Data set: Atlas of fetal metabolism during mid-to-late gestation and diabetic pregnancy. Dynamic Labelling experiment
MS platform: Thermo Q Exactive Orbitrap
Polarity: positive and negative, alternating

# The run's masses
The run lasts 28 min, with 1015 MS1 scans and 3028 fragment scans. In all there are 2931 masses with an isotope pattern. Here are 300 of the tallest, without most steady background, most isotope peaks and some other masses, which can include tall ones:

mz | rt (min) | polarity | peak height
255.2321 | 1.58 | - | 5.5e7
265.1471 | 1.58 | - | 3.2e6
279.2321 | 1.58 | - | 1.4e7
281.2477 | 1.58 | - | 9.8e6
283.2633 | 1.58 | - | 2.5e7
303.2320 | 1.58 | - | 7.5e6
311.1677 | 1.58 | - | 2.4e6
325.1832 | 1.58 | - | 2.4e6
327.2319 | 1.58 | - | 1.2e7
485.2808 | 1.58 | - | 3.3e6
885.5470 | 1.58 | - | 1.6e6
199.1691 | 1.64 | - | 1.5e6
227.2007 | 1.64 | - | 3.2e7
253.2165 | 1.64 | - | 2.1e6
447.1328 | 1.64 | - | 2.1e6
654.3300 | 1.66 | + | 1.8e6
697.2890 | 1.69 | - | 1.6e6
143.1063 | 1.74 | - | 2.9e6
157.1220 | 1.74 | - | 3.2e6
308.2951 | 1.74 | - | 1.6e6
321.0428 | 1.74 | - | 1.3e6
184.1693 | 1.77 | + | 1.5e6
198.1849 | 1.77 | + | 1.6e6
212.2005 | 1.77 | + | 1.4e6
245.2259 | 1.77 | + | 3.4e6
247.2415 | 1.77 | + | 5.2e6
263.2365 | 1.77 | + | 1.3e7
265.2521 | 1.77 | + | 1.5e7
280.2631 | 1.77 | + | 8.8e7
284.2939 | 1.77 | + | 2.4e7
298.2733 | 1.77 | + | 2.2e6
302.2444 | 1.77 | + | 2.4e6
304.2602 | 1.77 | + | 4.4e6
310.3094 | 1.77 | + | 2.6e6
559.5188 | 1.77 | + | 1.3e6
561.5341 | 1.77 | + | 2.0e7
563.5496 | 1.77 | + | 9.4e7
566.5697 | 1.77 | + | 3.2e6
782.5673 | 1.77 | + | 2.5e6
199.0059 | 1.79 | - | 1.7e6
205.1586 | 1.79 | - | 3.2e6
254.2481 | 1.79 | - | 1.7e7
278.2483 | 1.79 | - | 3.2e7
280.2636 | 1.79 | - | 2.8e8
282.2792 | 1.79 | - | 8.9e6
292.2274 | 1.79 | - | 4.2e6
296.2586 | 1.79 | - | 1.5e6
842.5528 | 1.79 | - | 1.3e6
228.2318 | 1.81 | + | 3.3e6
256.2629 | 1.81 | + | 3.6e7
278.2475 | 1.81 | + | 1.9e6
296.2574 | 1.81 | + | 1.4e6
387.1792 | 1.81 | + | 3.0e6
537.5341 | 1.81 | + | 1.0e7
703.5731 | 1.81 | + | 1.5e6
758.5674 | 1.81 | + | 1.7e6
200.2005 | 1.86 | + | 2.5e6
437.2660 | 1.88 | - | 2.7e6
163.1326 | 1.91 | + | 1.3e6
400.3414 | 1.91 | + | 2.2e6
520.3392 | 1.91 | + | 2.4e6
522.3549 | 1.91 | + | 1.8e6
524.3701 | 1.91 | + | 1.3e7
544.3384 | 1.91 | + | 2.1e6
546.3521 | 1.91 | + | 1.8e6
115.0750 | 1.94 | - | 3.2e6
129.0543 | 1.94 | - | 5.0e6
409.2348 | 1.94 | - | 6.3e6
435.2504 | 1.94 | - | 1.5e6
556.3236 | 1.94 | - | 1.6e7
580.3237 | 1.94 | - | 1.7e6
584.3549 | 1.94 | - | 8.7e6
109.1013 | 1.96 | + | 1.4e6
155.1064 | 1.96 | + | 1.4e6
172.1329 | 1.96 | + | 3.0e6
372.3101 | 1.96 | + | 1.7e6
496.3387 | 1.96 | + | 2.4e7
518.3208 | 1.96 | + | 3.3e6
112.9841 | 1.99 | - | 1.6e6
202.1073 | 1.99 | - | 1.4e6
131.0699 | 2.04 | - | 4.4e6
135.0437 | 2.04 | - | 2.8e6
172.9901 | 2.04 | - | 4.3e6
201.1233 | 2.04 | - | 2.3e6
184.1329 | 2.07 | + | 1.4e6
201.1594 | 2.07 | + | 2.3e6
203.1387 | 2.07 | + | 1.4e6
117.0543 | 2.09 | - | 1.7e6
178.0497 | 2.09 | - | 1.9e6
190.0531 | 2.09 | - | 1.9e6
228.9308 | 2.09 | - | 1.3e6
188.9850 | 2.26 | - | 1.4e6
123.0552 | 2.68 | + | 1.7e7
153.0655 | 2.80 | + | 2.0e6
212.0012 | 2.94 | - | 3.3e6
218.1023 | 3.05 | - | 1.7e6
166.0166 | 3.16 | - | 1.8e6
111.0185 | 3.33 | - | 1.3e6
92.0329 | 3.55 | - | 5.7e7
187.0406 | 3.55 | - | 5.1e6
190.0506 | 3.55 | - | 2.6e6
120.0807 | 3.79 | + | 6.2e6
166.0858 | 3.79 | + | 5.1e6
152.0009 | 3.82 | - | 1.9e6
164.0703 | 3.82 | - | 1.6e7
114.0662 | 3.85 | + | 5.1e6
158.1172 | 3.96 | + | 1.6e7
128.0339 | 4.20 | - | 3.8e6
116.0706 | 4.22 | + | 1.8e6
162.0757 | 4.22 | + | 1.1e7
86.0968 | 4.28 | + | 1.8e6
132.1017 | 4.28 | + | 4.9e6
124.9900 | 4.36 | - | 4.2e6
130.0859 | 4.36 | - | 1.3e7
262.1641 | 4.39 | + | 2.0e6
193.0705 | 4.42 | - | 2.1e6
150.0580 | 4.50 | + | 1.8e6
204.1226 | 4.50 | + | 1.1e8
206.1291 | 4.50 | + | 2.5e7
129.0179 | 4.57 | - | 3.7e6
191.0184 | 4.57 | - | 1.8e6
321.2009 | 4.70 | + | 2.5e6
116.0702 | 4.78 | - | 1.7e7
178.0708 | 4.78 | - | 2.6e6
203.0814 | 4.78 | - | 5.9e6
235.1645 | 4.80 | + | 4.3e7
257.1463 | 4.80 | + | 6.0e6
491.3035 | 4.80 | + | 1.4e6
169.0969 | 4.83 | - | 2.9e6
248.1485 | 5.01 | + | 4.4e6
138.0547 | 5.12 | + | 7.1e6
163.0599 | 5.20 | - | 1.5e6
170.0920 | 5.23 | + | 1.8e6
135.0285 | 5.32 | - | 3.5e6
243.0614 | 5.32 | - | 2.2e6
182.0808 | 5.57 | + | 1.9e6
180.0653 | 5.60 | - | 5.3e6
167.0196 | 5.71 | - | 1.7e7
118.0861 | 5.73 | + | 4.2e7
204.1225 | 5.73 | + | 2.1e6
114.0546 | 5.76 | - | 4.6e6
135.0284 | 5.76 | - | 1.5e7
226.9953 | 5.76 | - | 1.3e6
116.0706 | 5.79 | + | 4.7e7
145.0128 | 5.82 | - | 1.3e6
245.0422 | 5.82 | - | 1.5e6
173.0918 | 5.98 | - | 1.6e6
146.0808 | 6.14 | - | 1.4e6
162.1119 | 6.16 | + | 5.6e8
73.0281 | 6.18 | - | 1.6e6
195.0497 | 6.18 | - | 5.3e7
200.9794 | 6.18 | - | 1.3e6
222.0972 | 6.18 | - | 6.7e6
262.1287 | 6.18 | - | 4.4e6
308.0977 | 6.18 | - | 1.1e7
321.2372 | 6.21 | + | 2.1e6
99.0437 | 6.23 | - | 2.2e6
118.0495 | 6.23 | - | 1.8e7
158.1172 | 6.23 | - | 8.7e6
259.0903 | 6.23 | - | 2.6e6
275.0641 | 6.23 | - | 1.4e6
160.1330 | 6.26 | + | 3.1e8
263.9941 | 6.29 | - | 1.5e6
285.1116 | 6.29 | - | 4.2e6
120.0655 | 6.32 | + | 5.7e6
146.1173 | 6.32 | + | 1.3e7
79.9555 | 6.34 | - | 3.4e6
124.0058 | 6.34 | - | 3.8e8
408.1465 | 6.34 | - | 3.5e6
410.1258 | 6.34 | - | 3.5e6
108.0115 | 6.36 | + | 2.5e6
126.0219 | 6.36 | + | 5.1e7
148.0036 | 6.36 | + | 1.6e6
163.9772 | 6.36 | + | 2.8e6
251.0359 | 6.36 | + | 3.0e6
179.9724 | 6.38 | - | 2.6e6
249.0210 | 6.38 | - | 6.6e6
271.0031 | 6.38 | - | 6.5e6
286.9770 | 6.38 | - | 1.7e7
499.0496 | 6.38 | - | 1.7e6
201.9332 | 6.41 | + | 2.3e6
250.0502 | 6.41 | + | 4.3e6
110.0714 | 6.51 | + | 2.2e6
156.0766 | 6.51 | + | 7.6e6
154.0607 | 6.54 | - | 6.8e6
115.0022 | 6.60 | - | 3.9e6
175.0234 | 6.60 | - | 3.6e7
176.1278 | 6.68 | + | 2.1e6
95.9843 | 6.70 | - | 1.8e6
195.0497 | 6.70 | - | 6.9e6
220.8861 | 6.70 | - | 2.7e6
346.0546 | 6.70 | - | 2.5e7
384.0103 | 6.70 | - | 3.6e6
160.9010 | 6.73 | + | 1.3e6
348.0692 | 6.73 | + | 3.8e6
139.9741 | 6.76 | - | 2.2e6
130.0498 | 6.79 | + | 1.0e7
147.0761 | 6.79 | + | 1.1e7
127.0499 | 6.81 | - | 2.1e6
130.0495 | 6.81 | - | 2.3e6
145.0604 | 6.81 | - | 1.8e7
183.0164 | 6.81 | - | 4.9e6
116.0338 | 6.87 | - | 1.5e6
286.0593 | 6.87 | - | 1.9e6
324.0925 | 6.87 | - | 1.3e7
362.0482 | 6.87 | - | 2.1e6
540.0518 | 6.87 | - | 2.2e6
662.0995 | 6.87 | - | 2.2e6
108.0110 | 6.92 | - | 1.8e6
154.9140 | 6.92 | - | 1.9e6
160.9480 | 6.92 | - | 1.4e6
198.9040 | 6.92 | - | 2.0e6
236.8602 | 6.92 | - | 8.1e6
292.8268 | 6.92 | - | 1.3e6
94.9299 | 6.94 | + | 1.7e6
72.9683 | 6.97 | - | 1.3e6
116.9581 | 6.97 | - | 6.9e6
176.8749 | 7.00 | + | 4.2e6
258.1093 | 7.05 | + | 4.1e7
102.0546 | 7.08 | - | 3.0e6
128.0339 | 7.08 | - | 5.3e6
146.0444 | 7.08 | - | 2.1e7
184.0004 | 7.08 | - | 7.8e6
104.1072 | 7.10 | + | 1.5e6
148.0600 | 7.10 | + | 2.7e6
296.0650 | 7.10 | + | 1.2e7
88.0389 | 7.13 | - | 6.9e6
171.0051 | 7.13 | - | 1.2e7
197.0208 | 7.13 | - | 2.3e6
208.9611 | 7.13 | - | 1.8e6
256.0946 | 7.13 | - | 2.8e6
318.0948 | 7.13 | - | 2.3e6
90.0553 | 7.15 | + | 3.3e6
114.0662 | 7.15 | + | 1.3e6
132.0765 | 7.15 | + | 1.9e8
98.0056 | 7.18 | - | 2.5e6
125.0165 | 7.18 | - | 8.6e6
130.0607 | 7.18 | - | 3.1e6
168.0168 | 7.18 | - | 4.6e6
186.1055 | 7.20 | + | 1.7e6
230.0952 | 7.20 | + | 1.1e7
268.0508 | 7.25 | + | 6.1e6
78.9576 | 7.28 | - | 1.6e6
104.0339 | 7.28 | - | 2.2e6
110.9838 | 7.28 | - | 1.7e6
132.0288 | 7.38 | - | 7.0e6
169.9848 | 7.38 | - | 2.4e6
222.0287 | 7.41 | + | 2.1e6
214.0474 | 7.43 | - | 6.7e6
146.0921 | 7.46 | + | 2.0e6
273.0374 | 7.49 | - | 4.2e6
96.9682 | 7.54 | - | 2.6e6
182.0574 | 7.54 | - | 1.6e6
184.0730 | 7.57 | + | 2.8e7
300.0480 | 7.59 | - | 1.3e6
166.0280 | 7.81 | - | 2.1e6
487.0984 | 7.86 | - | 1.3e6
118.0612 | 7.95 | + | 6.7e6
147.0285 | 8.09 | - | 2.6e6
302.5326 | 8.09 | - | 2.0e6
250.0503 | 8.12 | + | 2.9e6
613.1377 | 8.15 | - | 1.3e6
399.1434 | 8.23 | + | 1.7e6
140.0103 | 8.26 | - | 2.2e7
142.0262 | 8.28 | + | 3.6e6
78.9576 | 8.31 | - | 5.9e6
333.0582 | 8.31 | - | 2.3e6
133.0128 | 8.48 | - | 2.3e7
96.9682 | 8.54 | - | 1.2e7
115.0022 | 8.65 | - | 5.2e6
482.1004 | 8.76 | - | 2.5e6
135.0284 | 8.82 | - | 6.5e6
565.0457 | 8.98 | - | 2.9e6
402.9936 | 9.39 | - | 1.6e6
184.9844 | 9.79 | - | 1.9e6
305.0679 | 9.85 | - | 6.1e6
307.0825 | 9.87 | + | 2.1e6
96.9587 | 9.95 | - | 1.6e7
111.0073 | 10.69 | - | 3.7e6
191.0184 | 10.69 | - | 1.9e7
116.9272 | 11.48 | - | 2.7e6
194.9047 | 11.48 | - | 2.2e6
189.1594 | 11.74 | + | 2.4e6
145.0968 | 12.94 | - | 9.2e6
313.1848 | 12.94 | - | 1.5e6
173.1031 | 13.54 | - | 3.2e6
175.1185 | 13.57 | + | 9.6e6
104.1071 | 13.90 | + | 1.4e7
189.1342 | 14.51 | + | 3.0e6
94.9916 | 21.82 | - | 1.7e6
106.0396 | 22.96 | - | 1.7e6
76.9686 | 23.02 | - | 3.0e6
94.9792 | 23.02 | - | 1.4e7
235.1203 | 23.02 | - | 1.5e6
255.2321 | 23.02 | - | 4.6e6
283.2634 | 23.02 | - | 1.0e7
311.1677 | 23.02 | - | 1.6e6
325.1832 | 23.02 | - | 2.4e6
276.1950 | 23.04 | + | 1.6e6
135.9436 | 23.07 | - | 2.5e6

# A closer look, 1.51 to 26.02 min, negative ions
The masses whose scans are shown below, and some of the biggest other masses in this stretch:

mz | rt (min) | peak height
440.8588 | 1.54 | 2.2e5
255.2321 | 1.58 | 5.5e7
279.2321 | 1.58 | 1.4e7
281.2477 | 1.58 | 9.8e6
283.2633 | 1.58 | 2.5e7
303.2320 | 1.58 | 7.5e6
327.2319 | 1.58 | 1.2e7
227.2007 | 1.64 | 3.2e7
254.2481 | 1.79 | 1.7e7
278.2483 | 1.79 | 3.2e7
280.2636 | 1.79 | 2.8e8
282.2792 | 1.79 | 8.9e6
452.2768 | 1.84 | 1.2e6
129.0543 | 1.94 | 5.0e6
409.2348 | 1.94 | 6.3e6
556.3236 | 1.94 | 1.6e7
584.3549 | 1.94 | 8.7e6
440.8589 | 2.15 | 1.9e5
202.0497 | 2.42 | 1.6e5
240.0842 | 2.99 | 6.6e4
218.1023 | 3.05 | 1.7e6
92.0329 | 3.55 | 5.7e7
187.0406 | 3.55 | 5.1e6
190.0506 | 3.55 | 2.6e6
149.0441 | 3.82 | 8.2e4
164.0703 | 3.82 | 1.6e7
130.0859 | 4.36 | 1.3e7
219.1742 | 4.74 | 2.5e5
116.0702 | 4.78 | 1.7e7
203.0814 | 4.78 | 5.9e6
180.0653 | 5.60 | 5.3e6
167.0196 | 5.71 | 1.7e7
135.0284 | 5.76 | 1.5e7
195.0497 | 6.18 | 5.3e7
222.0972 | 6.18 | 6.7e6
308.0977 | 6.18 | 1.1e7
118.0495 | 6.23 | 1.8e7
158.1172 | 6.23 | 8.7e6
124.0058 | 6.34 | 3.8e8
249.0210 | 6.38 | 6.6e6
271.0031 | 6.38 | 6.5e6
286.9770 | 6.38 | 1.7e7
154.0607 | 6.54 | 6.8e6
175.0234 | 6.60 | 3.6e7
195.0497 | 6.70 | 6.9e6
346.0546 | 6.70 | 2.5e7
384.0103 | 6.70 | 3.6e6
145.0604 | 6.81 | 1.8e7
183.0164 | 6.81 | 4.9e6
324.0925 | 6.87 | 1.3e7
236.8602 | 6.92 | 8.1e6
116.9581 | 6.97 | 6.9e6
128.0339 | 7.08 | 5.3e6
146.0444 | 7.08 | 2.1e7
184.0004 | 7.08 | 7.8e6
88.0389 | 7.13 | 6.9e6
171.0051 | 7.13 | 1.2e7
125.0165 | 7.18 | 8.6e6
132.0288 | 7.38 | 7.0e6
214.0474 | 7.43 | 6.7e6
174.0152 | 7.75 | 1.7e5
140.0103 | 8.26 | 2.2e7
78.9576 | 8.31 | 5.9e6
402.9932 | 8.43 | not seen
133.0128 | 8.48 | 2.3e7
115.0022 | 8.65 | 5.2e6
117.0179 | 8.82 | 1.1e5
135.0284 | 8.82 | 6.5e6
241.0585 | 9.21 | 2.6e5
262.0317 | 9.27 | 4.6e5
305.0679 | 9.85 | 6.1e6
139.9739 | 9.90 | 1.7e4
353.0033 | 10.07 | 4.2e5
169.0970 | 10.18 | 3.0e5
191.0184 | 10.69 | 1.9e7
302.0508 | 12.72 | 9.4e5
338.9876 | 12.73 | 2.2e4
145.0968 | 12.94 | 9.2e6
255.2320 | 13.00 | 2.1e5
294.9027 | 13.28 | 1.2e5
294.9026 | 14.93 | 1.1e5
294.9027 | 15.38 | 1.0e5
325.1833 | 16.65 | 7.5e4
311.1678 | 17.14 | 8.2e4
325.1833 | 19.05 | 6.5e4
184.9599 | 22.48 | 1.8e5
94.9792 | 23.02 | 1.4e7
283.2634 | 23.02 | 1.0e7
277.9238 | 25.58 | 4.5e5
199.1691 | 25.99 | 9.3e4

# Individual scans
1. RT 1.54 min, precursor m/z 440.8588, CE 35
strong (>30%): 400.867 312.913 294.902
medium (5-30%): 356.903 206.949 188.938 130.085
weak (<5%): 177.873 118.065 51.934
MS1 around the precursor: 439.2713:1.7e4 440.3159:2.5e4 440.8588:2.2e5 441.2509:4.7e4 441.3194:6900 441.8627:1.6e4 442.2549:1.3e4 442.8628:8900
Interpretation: Likely inorganic or metal-containing ion.

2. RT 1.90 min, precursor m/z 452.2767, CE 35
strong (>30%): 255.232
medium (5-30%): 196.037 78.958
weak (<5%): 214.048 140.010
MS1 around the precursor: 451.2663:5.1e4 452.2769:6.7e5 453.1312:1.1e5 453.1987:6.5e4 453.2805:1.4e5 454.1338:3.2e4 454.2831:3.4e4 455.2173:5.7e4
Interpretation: LPE 16:0, C21H44NO7P, [M-H]-; lysophosphatidylethanolamine by its class-specific fragments. The spectrum gives chain length, not branching or attachment site.
Peak assignments: m/z 255.232 C16H31O2-

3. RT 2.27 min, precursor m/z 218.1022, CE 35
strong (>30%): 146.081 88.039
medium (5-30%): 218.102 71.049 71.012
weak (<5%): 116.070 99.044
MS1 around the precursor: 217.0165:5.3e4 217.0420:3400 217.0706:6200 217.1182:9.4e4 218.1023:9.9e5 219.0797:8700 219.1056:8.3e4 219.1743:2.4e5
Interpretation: C9H17NO5, seen as [M-H]-; assigned to pantothenic acid, CC(C)(CO)C(O)C(=O)NCCC(=O)O.

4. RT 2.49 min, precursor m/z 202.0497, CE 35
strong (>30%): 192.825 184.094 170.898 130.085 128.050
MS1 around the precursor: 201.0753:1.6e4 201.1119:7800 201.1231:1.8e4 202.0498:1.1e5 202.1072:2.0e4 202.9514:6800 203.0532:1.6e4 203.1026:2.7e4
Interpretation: Tentative composition C11H8NO3-. Some main peaks are unassigned, so the spectrum may be mixed.

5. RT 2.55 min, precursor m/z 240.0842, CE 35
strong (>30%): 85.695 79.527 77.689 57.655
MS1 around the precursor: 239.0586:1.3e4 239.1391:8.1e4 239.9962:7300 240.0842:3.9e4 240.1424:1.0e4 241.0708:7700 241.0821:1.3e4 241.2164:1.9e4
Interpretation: This mass peaks at the same time as that of scan 3, and the two masses fit one molecule, C9H17NO5, as [M-H]- there and [M+Na-2H]- here. So this ion is probably C9H15NNaO5-.

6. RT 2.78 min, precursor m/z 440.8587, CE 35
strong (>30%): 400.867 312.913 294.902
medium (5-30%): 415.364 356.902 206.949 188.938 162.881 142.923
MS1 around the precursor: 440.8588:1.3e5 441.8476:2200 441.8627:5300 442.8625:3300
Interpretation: Likely inorganic or metal-containing ion.

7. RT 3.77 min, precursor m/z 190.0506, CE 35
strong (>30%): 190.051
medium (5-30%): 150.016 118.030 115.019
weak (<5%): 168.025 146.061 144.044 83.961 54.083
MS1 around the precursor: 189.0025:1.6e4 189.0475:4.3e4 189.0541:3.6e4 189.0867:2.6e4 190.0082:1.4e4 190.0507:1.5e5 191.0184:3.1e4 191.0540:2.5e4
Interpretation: Ion formula C10H8NO3-; adduct and structure open.
Peak assignments: m/z 190.051 C10H8NO3- precursor; m/z 146.061 C9H8NO- (loss of CO2); m/z 118.030 C7H4NO- (loss of C3H4O2)

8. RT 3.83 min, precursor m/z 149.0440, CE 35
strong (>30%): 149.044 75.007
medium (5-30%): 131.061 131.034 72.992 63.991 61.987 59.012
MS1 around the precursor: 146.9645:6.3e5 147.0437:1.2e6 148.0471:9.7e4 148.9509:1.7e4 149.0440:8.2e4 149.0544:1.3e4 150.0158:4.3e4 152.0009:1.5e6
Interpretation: Losses from the precursor: H2O to 131.034. Formula: undetermined. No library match.

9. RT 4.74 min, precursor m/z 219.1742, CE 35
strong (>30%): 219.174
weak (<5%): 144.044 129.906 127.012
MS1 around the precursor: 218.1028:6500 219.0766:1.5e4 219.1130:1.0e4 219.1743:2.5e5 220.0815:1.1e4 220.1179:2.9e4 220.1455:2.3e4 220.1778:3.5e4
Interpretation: Tentative composition C15H23O-.

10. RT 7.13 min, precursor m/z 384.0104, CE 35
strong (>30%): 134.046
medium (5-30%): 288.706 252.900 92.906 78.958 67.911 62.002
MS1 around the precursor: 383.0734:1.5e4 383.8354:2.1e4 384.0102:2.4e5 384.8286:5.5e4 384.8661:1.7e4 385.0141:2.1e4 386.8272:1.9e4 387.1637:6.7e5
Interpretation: [M-H]- of C8H13N5O9P2; best candidate, uncertain: Nc1nc2c(ncn2COCCOP(=O)(O)OP(=O)(O)O)c(=O)[nH]1.

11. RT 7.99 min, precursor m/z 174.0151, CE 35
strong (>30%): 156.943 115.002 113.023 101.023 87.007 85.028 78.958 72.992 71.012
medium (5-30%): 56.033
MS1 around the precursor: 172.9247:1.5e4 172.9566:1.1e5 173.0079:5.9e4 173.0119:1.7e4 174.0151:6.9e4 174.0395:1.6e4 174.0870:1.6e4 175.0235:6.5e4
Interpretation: Formula C4H5N3O5 ([M-H]-), rings plus double bonds: 4. No structure assigned.
Peak assignments: m/z 113.023 C3H3N3O2-•

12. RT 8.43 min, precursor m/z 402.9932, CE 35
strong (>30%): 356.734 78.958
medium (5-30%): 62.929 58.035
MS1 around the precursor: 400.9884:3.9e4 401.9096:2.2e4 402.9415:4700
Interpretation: Tentative composition C9H13N2O12P2-.

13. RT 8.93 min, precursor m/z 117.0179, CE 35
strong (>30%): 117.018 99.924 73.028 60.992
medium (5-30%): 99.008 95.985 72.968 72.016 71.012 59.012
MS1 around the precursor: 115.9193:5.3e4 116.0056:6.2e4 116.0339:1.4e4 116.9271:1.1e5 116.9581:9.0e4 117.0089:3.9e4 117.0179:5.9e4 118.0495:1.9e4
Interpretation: Losses from the precursor: CO2 to 73.028. Formula: undetermined. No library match. The spectrum may be mixed.

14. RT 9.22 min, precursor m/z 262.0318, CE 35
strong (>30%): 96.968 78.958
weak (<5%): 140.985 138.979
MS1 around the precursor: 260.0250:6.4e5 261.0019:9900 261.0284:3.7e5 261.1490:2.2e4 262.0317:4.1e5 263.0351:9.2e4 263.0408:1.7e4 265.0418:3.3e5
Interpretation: Likely inorganic or metal-containing ion.

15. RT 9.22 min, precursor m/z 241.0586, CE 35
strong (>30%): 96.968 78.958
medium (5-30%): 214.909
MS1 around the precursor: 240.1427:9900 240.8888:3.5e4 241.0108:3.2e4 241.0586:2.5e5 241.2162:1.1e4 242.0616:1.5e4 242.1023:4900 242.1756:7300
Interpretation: Likely formula C6H15N2O6P ([M-H]-, ion C6H14N2O6P-).

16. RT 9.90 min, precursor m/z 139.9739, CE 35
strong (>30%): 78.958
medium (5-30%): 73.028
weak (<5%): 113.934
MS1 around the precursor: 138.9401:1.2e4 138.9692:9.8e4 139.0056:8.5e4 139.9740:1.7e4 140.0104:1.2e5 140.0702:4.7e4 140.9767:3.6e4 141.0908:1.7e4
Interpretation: Likely inorganic or metal-containing ion. The spectrum may be mixed.

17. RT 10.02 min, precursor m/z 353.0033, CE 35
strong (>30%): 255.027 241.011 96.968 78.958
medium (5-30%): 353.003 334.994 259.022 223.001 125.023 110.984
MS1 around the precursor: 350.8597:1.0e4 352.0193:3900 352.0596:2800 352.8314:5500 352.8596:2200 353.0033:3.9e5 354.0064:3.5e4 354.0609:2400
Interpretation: Losses from the precursor: H2O to 334.994, H3PO4 to 255.027. Formula: undetermined. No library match.

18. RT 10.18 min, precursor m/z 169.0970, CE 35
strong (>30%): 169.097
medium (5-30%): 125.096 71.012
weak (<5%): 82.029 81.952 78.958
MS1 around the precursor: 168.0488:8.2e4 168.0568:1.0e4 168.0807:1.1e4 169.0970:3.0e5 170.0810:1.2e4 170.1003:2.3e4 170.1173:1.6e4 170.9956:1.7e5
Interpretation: Tentative composition C8H13N2O2-. This spectrum alone may not be enough to confirm it.

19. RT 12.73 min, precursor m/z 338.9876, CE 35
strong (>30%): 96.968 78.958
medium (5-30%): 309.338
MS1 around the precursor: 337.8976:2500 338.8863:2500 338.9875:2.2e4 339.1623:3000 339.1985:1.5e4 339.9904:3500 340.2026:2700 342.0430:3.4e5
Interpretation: Likely formula C6H14O12P2 ([M-H]-, ion C6H13O12P2-).

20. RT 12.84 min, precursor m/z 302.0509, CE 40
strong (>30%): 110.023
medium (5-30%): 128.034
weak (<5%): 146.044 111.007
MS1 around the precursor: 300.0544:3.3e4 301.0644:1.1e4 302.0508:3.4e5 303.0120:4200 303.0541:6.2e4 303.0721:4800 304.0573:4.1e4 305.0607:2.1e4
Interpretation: Ion formula C11H12NO9-; adduct and structure open. This ion alone may not settle the call.

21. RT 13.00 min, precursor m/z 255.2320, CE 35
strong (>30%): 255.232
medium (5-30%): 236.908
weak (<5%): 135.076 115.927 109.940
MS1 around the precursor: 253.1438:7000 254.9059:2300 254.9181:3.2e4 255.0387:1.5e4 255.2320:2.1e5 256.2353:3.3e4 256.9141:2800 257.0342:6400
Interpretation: Ion formula C16H31O2-; adduct and structure open.

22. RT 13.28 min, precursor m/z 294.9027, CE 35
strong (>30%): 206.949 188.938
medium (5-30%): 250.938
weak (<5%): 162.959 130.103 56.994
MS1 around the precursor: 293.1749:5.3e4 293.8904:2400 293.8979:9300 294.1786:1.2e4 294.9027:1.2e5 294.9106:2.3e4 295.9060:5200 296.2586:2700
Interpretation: Likely inorganic or metal-containing ion.

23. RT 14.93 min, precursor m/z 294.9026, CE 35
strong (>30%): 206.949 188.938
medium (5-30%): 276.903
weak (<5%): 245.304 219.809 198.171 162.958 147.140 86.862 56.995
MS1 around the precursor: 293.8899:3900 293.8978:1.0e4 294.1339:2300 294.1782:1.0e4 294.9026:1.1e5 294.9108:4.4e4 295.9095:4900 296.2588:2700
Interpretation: Likely inorganic or metal-containing ion.

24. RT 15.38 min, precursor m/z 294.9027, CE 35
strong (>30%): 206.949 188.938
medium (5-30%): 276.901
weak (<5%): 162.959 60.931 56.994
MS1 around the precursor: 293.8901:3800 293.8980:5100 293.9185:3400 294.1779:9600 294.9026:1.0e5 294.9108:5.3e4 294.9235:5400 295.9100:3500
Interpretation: Likely inorganic or metal-containing ion.

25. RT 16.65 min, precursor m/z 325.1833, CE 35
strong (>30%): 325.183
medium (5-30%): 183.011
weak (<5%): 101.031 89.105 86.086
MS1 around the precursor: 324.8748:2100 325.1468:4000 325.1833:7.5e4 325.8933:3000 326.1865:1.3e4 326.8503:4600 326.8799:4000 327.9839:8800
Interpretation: Tentative composition C18H29O3S-.

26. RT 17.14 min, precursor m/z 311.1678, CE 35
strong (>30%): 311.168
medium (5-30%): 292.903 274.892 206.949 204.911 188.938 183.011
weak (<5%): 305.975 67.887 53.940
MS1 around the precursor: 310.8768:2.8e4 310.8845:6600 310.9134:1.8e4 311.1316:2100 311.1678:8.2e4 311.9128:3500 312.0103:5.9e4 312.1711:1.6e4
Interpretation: Likely formula C17H28O3S ([M-H]-, ion C17H27O3S-).

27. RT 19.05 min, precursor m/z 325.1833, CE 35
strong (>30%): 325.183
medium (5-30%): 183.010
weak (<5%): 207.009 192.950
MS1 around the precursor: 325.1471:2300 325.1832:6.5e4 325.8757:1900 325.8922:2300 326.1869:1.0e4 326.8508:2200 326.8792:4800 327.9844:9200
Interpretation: Tentative composition C18H29O3S-.

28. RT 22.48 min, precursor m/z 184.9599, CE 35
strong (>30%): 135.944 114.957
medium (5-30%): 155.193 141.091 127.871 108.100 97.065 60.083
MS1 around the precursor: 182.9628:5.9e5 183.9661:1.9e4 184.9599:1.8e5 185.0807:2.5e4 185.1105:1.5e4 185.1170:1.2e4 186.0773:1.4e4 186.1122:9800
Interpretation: Likely inorganic or metal-containing ion.

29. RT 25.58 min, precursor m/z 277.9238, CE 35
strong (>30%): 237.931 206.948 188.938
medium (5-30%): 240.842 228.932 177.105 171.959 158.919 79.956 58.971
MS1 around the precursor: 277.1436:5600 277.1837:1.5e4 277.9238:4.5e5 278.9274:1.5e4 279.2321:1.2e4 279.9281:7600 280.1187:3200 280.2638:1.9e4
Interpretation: Likely inorganic or metal-containing ion.

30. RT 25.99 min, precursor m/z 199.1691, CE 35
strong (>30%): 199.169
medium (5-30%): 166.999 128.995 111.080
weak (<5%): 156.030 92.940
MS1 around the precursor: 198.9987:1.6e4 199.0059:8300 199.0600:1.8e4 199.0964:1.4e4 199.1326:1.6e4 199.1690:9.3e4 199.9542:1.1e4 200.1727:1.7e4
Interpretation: Tentative composition C12H23O2-.

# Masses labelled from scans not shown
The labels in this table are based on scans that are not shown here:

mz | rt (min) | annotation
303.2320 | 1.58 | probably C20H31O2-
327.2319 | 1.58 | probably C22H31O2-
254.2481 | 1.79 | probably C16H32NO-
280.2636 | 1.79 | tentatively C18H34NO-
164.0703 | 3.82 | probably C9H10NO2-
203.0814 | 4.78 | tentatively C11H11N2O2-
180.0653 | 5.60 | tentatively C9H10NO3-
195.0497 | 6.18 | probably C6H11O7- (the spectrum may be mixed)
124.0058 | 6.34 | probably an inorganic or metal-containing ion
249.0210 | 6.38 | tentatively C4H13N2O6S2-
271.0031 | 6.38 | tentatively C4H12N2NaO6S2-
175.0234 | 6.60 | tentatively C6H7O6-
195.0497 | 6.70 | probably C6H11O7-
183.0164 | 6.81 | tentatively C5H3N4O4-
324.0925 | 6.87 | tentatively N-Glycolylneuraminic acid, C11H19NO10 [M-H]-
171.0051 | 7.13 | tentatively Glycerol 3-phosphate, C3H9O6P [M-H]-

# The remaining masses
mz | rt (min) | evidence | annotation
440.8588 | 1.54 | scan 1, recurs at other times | probably an inorganic or metal-containing ion (perhaps background, or a peak's tail)
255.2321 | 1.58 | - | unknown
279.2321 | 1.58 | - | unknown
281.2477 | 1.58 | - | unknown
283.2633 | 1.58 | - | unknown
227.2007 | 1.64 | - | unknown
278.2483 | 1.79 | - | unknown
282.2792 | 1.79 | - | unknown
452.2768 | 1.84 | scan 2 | LPE 16:0, C21H44NO7P [M-H]-
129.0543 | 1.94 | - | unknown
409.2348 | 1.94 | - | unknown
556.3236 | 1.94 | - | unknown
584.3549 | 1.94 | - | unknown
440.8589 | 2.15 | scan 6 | probably an inorganic or metal-containing ion
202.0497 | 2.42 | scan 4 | tentatively C11H8NO3- (the spectrum may be mixed)
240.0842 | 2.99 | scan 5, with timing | probably [M+Na-2H]- of the molecule that gives 218.1023 (likely pantothenic acid)
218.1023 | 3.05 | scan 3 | likely pantothenic acid, C9H17NO5 [M-H]-
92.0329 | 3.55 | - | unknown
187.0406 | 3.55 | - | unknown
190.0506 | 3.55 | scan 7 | C10H8NO3-
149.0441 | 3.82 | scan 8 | unknown
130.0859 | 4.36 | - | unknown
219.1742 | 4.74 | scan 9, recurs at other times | tentatively C15H23O- (perhaps background, or a peak's tail)
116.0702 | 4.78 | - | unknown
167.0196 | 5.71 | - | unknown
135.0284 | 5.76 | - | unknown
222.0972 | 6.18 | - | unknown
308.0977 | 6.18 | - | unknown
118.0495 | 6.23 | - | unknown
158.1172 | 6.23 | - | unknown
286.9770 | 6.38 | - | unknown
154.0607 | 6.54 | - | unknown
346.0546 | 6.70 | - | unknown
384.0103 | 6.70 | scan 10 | tentatively Nc1nc2c(ncn2COCCOP(=O)(O)OP(=O)(O)O)c(=O)[nH]1, C8H13N5O9P2 [M-H]-
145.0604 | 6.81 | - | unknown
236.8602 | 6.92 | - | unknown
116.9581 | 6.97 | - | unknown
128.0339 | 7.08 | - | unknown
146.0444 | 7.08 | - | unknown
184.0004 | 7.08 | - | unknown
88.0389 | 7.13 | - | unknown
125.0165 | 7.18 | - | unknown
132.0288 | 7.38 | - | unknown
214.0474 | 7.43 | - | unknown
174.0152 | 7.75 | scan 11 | probably C4H5N3O5 [M-H]-
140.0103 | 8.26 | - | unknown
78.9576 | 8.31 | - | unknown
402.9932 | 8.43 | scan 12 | tentatively C9H13N2O12P2- (not in the survey scan, so doubtful)
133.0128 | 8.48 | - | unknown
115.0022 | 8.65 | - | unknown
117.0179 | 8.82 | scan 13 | unknown
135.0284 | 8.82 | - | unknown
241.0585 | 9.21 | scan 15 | probably C6H15N2O6P [M-H]-
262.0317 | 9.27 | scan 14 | probably an inorganic or metal-containing ion
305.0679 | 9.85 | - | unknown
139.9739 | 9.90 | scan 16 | probably an inorganic or metal-containing ion
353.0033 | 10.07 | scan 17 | unknown
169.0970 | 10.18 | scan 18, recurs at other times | tentatively C8H13N2O2- (perhaps background, or a peak's tail)
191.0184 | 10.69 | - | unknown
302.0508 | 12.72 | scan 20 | probably C11H12NO9-
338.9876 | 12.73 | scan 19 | probably C6H14O12P2 [M-H]-
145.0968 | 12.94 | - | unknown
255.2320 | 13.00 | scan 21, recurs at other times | probably C16H31O2- (perhaps background, or a peak's tail)
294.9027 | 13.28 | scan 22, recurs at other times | probably an inorganic or metal-containing ion (perhaps background, or a peak's tail)
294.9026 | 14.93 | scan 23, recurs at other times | probably an inorganic or metal-containing ion (perhaps background, or a peak's tail)
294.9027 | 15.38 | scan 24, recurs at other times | probably an inorganic or metal-containing ion (perhaps background, or a peak's tail)
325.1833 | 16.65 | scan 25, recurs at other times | tentatively C18H29O3S- (perhaps background, or a peak's tail)
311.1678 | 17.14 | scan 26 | probably C17H28O3S [M-H]-
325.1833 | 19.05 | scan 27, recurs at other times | tentatively C18H29O3S- (perhaps background, or a peak's tail)
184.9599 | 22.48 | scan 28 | probably an inorganic or metal-containing ion
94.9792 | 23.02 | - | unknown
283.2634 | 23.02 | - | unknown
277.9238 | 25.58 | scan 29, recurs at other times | probably an inorganic or metal-containing ion (perhaps background, or a peak's tail)
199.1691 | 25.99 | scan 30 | tentatively C12H23O2-

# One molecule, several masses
- At 3.05 min, 2 masses probably come from one molecule, likely pantothenic acid (C9H17NO5): 218.1023 [M-H]- and 240.0842 [M+Na-2H]-.